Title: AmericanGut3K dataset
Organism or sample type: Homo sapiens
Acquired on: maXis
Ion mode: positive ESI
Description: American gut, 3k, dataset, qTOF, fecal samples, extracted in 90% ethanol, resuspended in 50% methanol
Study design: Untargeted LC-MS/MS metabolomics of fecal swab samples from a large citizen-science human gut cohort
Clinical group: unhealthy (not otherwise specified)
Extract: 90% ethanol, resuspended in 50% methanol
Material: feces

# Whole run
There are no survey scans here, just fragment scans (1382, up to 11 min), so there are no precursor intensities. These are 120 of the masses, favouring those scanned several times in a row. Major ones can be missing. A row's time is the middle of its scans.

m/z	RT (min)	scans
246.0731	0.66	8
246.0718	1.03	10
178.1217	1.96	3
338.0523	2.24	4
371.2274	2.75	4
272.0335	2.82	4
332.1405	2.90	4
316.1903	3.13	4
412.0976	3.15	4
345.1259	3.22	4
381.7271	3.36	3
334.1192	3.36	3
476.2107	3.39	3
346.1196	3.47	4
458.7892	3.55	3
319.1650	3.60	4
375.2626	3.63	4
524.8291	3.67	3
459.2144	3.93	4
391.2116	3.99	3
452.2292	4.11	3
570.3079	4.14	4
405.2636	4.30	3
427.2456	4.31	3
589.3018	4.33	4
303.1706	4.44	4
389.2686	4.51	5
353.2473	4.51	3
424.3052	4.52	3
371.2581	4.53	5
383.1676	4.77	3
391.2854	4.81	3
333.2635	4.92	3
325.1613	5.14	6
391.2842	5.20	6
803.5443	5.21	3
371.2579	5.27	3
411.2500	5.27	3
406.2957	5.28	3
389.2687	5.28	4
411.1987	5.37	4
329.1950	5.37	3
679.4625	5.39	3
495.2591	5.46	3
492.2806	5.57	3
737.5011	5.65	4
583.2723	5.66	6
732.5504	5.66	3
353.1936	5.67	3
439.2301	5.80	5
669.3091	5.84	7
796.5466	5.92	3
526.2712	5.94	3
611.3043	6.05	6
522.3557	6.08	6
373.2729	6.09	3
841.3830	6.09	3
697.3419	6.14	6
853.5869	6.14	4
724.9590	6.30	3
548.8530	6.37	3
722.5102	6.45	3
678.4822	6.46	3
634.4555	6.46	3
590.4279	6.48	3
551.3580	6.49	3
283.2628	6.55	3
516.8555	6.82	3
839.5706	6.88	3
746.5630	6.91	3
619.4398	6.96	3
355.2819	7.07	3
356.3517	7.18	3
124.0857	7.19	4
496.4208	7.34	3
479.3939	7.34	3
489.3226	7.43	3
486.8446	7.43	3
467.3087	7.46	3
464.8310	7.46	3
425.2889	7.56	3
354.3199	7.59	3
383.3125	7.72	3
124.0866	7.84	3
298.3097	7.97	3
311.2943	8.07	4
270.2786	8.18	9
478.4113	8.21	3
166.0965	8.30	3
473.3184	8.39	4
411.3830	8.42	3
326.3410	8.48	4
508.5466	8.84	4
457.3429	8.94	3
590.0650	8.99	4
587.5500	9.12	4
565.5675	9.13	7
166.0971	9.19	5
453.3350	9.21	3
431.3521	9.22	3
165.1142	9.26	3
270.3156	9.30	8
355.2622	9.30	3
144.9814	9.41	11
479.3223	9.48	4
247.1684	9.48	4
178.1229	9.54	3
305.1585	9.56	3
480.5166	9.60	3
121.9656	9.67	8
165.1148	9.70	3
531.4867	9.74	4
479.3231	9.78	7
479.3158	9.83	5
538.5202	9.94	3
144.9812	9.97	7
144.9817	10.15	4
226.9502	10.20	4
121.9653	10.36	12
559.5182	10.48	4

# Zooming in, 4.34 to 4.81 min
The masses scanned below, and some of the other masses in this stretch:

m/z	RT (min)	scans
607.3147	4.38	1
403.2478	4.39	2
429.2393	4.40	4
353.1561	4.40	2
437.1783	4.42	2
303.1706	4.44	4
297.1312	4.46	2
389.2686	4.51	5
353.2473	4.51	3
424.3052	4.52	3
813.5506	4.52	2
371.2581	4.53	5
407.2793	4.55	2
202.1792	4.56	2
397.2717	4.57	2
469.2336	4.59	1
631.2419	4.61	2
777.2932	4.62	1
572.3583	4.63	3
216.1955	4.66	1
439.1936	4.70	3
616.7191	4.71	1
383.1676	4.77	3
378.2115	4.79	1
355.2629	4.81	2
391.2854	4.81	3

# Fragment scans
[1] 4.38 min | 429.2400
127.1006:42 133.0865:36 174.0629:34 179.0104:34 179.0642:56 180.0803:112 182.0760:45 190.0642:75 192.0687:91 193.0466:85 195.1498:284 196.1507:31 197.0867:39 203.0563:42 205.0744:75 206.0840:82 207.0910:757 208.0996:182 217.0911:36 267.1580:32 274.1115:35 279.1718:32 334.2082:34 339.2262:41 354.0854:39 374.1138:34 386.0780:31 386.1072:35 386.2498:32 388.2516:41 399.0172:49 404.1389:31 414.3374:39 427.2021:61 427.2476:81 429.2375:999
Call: Ion formula C25H29N6O+; adduct and structure open. Confidence 0.98.
Annotated peaks:
m/z 180.0803 C13H10N+
m/z 190.0642 C14H8N+
m/z 192.0687 C13H8N2+•
m/z 195.1498 C11H19N2O+
m/z 205.0744 C14H9N2+
m/z 206.0840 C14H10N2+•
m/z 207.0910 C14H11N2+
m/z 208.0996 C14H12N2+•
m/z 429.2375 precursor

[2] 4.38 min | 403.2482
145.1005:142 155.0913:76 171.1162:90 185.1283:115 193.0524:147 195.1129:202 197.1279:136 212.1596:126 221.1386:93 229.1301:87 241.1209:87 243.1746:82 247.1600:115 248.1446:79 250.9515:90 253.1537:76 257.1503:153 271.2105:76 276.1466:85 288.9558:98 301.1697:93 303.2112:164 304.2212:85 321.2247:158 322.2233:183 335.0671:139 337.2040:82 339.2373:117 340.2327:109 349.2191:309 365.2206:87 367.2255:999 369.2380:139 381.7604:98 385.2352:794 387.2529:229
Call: Ion formula C24H35O5+; adduct and structure open.

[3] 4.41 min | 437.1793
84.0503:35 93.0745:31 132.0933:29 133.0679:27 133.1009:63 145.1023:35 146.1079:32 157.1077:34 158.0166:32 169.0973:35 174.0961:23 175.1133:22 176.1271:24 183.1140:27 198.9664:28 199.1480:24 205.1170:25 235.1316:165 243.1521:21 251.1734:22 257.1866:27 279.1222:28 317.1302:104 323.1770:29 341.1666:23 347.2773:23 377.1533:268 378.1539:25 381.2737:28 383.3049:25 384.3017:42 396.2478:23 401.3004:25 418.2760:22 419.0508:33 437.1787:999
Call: Ion formula probably C20H30NaO9+. A better scan would help confirm this.

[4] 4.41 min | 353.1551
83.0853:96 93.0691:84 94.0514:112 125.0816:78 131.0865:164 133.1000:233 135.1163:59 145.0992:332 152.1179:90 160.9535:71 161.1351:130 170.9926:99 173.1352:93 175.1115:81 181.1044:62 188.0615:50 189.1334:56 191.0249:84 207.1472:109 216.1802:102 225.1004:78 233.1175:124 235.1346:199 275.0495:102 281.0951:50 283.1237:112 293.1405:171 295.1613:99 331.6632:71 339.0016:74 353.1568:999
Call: Ion formula probably C16H26NaO7+. A better scan would help confirm this.

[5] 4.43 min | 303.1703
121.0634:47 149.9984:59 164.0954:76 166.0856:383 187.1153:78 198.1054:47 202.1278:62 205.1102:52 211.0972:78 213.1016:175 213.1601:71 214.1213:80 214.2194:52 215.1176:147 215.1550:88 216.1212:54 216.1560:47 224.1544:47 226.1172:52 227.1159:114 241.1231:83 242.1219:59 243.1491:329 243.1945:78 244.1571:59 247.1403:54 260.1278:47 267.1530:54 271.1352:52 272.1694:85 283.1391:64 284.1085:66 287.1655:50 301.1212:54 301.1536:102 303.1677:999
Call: Ion C17H23N2O3+, likely [M+H]+ of C17H22N2O3; structure open.

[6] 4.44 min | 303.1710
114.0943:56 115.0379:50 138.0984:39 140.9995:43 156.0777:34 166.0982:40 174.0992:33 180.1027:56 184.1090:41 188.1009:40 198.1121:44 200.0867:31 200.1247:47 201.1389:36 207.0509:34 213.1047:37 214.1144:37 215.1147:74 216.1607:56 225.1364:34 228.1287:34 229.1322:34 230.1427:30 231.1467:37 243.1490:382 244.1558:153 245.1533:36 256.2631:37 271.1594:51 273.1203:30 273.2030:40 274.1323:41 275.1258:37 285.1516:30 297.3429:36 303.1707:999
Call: Ion formula probably C17H23N2O3+. Confidence 0.51.
Annotated peaks:
m/z 115.0379 C5H7O3+ (loss of C12H16N2)
m/z 166.0982 C10H14O2+•
m/z 180.1027 C10H14NO2+ (loss of C7H9NO)
m/z 198.1121 C10H16NO3+ (loss of C7H7N)
m/z 201.1389 C13H17N2+ (loss of C4H6O3)
m/z 216.1607 C14H20N2+•
m/z 229.1322 C14H17N2O+ (loss of C3H6O2)
m/z 243.1490 C15H19N2O+ (loss of C2H4O2)
m/z 244.1558 C15H20N2O+•
m/z 274.1323 C15H18N2O3+•
m/z 303.1707 precursor

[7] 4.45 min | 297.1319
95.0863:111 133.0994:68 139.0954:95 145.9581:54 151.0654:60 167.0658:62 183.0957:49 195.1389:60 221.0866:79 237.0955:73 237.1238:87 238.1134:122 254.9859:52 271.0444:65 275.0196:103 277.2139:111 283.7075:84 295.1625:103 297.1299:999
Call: Ion formula probably C13H22NaO6+. A better scan would help confirm this.

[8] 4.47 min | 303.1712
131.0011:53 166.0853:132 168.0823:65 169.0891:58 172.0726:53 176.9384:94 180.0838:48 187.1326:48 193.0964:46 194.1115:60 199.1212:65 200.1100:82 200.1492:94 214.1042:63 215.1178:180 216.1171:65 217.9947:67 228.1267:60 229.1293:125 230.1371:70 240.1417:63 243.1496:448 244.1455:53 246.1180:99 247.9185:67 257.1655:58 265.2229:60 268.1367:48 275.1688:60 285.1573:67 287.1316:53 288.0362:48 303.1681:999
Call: Ion C17H23N2O3+, likely [M+H]+ of C17H22N2O3; structure open.

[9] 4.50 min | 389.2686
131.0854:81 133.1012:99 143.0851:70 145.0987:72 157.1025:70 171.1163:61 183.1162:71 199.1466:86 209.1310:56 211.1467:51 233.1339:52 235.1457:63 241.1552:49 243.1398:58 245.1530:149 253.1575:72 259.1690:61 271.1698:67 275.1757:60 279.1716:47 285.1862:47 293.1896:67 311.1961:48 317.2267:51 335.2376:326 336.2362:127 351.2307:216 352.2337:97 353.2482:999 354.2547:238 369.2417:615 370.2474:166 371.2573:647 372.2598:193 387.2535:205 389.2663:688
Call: Ion formula C24H37O4+; adduct and structure open. Confidence 1.00. Likely class: Steroids and steroid derivatives.
Annotated peaks:
m/z 131.0854 C10H11+
m/z 133.1012 C10H13+
m/z 143.0851 C11H11+
m/z 171.1163 C13H15+
m/z 183.1162 C14H15+
m/z 199.1466 C15H19+ (loss of C9H18O4)
m/z 209.1310 C16H17+
m/z 211.1467 C16H19+ (loss of C8H18O4)
m/z 245.1530 C16H21O2+ (loss of C8H16O2)
m/z 259.1690 C17H23O2+ (loss of C7H14O2)
m/z 271.1698 C18H23O2+ (loss of C6H14O2)
m/z 293.1896 C21H25O+
m/z 317.2267 C24H29+
m/z 335.2376 C24H31O+ (loss of 3 H2O)
m/z 353.2482 C24H33O2+ (loss of 2 H2O)
m/z 354.2547 C24H34O2+•
m/z 371.2573 C24H35O3+ (loss of H2O)
m/z 389.2663 precursor

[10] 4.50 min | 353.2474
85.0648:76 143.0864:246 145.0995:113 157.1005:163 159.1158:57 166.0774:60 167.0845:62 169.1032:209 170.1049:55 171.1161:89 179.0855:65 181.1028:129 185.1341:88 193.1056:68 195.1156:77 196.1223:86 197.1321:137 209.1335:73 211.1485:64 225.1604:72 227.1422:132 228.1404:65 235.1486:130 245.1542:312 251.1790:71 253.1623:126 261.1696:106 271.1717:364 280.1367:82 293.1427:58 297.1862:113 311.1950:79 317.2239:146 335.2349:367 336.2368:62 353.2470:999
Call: Ion formula probably C24H33O2+. A better scan would help confirm this.

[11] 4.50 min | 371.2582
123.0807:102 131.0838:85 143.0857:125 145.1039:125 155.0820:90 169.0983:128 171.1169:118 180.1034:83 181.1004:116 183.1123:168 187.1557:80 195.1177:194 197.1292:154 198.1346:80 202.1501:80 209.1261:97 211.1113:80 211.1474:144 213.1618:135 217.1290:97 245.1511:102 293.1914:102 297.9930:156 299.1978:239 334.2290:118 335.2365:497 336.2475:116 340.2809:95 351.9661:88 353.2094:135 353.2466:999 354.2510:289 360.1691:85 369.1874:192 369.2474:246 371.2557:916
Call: Ion formula C24H35O3+; adduct and structure open.

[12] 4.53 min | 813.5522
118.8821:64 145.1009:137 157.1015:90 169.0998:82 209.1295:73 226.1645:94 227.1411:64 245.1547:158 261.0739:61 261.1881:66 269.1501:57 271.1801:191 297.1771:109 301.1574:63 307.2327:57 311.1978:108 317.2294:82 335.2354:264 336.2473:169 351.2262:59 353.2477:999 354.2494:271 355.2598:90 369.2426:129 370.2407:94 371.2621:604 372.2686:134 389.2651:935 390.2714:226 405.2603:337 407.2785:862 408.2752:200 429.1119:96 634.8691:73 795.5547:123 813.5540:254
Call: Ion formula C48H77O10+; adduct and structure open.

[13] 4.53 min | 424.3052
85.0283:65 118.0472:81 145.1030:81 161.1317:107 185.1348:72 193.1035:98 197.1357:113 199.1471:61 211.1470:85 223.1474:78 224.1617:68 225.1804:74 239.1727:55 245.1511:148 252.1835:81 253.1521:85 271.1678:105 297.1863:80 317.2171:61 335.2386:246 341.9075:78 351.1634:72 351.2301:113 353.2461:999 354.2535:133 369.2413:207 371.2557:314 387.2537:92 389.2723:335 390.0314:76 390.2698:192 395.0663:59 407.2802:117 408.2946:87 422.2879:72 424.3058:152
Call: Tentatively 3-Dehydrocholic acid, CC(CCC(=O)O)C1CCC2C3C(O)CC4CC(=O)CCC4(C)C3CC(O)C12C (C24H38O5, [M+NH4]+). A better scan would help confirm this. Confidence 0.56.
Annotated peaks:
m/z 85.0283 C4H5O2+
m/z 161.1317 C12H17+
m/z 199.1471 C15H19+
m/z 211.1470 C16H19+
m/z 223.1474 C17H19+
m/z 353.2461 C24H33O2+
m/z 354.2535 C24H34O2+•
m/z 371.2557 C24H35O3+ (loss of 2 H2O + NH3)
m/z 407.2802 C24H39O5+ (loss of NH3)
m/z 424.3058 precursor
Ranked candidates for C24H38O5 [M+NH4]+:
3-Dehydrocholic acid, CC(CCC(=O)O)C1CCC2C3C(O)CC4CC(=O)CCC4(C)C3CC(O)C12C, p=0.56
3alpha,9alpha-Dihydroxy-11-oxo-5beta-cholan-24-oic Acid, CC(CCC(=O)O)C1CCC2C3CCC4CC(O)CCC4(C)C3(O)C(=O)CC12C, p=0.05
CC(CCC(=O)O)C1CCC2C3CCC4CC(O)CC(=O)C4(C)C3CC(O)C12C, p=0.03
none of these, p=0.36

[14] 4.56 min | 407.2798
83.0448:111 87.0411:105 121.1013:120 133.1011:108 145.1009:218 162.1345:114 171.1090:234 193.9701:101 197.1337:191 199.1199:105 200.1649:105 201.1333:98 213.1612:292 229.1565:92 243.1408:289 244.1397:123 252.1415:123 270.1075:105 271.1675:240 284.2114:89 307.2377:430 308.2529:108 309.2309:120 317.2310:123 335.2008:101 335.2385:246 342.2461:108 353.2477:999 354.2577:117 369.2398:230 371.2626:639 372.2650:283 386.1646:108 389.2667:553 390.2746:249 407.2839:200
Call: Comes out with scan 13, and the two masses fit one molecule, C24H38O5, as [M+NH4]+ there and [M+H]+ here. So this ion is probably C24H39O5+.

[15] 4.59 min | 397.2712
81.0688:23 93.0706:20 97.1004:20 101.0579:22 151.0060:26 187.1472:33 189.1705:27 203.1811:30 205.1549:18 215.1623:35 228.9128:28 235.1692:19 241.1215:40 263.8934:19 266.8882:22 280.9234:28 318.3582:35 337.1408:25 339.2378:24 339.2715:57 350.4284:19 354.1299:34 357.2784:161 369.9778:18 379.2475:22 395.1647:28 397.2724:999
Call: Ion formula probably C24H38NaO3+.

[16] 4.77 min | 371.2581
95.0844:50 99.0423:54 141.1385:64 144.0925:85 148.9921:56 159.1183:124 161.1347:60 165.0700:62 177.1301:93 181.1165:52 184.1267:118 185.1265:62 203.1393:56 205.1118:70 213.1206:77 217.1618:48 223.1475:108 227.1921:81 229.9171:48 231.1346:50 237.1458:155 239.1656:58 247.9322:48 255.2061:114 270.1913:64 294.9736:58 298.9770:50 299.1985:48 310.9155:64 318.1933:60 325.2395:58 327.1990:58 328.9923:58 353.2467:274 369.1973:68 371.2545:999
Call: This mass peaks at the same time as that of scan 13, and the two masses fit one molecule, C24H38O5, as [M+NH4]+ there and [M+H-2H2O]+ here. That would make the ion C24H35O3+.

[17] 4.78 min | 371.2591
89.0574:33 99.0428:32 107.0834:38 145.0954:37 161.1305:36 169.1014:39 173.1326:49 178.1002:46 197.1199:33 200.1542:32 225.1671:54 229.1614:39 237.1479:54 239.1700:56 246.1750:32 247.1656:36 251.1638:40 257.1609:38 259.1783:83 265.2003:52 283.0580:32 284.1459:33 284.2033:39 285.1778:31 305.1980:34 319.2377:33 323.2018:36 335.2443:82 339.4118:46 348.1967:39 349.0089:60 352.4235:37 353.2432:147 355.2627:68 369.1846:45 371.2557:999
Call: This mass peaks at the same time as that of scan 13, and the two masses fit one molecule, C24H38O5, as [M+NH4]+ there and [M+H-2H2O]+ here. So this ion is probably C24H35O3+.

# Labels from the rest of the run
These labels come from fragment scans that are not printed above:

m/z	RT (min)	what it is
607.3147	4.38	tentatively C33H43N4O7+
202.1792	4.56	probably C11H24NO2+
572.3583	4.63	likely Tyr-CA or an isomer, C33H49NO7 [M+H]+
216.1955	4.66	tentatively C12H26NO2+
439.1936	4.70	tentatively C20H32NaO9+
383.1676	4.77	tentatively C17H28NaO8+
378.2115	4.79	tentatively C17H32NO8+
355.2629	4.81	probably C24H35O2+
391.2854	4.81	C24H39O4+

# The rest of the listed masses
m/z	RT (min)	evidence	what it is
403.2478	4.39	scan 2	probably C24H35O5+
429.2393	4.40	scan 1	C25H29N6O+
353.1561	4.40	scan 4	tentatively C16H26NaO7+
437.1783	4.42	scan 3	tentatively C20H30NaO9+
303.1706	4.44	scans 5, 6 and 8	probably C17H22N2O3 [M+H]+
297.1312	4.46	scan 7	tentatively C13H22NaO6+
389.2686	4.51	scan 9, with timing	probably [M+H-H2O]+ of the molecule that gives 424.3052 (tentatively 3-Dehydrocholic acid)
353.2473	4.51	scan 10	tentatively C24H33O2+
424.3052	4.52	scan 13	tentatively 3-Dehydrocholic acid, C24H38O5 [M+NH4]+
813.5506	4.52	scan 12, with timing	probably [2M+H]+ of the molecule that gives 424.3052 (tentatively 3-Dehydrocholic acid)
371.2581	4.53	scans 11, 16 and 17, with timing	probably [M+H-2H2O]+ of the molecule that gives 424.3052 (tentatively 3-Dehydrocholic acid)
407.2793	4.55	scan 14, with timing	probably [M+H]+ of the molecule that gives 424.3052 (tentatively 3-Dehydrocholic acid)
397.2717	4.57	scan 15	tentatively C24H38NaO3+
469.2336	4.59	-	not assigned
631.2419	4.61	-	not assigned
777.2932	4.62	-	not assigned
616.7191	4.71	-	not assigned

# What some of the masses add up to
- At 4.52 min, 5 masses probably come from one molecule, tentatively 3-Dehydrocholic acid (C24H38O5): 424.3052 [M+NH4]+, 407.2793 [M+H]+, 389.2686 [M+H-H2O]+, 371.2581 [M+H-2H2O]+ and 813.5506 [2M+H]+.